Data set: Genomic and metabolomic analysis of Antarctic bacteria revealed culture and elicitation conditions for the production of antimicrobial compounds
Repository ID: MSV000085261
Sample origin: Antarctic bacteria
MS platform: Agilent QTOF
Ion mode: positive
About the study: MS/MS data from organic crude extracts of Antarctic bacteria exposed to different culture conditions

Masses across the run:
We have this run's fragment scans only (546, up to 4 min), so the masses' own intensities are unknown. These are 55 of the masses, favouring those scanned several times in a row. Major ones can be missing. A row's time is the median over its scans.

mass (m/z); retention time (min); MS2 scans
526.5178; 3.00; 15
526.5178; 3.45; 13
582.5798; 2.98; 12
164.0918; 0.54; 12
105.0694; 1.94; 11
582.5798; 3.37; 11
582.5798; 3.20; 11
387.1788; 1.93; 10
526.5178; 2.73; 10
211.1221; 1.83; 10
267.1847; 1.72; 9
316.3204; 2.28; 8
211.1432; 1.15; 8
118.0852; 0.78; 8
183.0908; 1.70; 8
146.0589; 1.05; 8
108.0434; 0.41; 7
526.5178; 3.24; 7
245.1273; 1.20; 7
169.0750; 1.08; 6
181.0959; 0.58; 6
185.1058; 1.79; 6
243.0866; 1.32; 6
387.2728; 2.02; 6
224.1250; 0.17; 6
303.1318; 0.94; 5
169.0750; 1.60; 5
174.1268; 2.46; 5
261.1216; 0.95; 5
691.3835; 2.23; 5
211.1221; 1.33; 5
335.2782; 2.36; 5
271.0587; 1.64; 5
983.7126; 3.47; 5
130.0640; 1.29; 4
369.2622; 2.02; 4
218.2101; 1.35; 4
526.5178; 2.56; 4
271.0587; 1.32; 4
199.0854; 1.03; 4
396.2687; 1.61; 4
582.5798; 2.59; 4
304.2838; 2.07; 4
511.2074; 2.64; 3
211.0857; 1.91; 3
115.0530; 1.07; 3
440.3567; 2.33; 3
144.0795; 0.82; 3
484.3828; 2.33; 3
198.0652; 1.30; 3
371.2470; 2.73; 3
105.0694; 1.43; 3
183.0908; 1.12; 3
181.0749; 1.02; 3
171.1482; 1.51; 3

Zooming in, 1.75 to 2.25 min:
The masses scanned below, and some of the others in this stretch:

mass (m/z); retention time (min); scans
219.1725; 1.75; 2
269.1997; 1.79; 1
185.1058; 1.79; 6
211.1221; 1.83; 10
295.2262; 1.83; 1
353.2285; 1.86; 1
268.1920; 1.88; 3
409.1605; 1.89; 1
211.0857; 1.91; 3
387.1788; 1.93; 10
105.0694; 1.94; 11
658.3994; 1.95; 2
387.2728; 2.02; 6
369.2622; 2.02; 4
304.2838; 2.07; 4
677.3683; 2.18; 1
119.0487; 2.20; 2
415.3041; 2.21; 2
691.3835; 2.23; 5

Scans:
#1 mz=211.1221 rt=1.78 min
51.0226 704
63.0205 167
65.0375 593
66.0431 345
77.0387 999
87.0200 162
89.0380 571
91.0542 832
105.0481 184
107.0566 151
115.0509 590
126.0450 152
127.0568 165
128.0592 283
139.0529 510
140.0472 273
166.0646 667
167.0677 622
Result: C14H15N2+; most likely C14H14N2 as [M+H]+. No structure assigned. (p = 0.87).
Fragment ions:
- 166.0646: C12H8N+ loss of C2H7N
- 139.0529: C11H7+ loss of C3H8N2
- 91.0542: C7H7+
- 89.0380: C7H5+
- 77.0387: C6H5+
- 65.0375: C5H5+
- 51.0226: C4H3+
Ranked candidates for C14H14N2 [M+H]+:
- N,N-diphenylaziridin-1-amine, c1ccc(N(c2ccccc2)N2CC2)cc1 0.07
- 2-ethenyl-1,1-diphenylhydrazine, C=CNN(c1ccccc1)c1ccccc1 0.05
- not listed 0.88

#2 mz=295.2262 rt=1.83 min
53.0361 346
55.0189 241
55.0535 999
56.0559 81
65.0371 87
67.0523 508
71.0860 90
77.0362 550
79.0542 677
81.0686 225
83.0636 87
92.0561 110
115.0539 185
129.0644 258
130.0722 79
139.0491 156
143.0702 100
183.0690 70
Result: Tentative composition C18H31O3+. This ion alone may not settle the call. (p = 0.78).
Fragment ions:
- 143.0702: C7H11O3+
- 115.0539: C9H7+
- 81.0686: C6H9+
- 79.0542: C6H7+
- 71.0860: C5H11+
- 65.0371: C5H5+
- 55.0535: C4H7+
- 55.0189: C3H3O+

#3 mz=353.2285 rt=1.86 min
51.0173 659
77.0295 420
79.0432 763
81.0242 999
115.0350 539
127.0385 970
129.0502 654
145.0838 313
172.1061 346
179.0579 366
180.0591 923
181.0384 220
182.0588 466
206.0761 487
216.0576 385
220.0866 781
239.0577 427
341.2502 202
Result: Tentative composition C20H33O5+. This scan alone may not settle the call. Some main peaks are unassigned, so the spectrum may be mixed.

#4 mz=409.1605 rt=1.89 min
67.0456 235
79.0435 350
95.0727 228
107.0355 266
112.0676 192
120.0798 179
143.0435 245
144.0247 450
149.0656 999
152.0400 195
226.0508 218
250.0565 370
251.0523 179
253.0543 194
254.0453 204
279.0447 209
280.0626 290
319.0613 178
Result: Small ions: 143.0435 C5H7N2O3+. No confident formula. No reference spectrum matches.

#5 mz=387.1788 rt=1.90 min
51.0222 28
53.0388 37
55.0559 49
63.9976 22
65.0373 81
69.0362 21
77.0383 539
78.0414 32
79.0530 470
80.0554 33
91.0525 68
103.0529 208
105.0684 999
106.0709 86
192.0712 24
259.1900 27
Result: Ion C22H27O6+; neutral C22H26O6, RDBE 10; structure open.
Fragment ions:
- 105.0684: C8H9+
- 103.0529: C8H7+
- 91.0525: C7H7+
- 79.0530: C6H7+
- 77.0383: C6H5+
- 65.0373: C5H5+

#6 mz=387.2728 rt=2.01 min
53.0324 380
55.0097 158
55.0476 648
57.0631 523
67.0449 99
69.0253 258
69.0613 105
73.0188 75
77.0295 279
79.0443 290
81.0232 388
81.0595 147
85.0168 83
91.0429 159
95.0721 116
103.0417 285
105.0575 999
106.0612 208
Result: Tentative composition C21H39O6+. This ion alone may not settle the call. Some main peaks are unassigned, so the spectrum may be mixed.

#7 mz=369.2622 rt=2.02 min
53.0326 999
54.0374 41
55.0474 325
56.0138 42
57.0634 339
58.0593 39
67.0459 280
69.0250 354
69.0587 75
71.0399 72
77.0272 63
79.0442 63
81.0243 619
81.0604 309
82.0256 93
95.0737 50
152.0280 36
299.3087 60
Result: The ion is C21H37O5+. This scan alone may not settle the call. Some main peaks are unassigned, so the spectrum may be mixed.

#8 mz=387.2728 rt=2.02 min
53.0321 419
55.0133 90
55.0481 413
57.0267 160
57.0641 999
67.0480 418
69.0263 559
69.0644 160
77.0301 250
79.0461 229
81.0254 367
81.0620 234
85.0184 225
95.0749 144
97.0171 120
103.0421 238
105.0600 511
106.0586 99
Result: Tentative composition C21H39O6+. This ion alone may not settle the call. Some main peaks are unassigned, so the spectrum may be mixed.

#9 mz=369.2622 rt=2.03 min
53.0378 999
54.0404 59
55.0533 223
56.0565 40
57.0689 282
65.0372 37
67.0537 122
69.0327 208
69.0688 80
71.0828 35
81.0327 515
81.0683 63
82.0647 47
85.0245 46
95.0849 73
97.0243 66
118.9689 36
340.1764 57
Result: The ion is C21H37O5+. (p = 0.97).
Fragment ions:
- 95.0849: C7H11+
- 81.0683: C6H9+
- 81.0327: C5H5O+
- 69.0688: C5H9+
- 69.0327: C4H5O+
- 67.0537: C5H7+
- 57.0689: C4H9+
- 55.0533: C4H7+
- 53.0378: C4H5+

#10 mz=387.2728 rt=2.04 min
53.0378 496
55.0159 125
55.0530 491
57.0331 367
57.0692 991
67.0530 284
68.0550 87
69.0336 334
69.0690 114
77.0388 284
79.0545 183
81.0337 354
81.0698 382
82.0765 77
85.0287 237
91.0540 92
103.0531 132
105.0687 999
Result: The ion is C21H39O6+. This ion alone may not settle the call. (p = 0.91).
Fragment ions:
- 105.0687: C8H9+
- 103.0531: C8H7+
- 91.0540: C7H7+
- 85.0287: C4H5O2+
- 81.0698: C6H9+
- 81.0337: C5H5O+
- 79.0545: C6H7+
- 77.0388: C6H5+
- 69.0690: C5H9+
- 69.0336: C4H5O+
- 67.0530: C5H7+
- 57.0692: C4H9+
- 57.0331: C3H5O+
- 55.0530: C4H7+
- 53.0378: C4H5+

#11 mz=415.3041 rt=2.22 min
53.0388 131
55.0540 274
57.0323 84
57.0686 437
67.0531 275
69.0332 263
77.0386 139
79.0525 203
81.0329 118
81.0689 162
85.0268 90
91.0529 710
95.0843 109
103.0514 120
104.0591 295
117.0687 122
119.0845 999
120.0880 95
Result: Small ions: 77.0386 C6H5+, 57.0686 C4H9+, 57.0323 C3H5O+, 55.0540 C4H7+, 53.0388 C4H5+. No confident formula. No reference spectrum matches.

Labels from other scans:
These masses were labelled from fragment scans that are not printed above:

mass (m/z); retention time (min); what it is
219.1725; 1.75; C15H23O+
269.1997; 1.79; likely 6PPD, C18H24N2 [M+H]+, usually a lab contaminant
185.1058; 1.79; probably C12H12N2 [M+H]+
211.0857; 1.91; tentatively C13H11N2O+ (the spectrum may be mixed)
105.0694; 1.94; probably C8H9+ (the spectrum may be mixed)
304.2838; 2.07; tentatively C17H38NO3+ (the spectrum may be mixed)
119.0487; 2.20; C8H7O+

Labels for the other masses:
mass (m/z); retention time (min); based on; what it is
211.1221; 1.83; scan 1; probably C14H14N2 [M+H]+
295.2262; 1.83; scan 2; tentatively C18H31O3+
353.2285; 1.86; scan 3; tentatively C20H33O5+ (the spectrum may be mixed)
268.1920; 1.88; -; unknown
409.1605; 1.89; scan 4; unknown
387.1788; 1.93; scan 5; C22H27O6+
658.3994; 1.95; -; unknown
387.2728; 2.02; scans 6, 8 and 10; tentatively C21H39O6+ (the spectrum may be mixed)
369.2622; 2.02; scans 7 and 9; probably C21H37O5+ (the spectrum may be mixed)
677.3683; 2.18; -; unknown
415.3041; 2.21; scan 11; unknown
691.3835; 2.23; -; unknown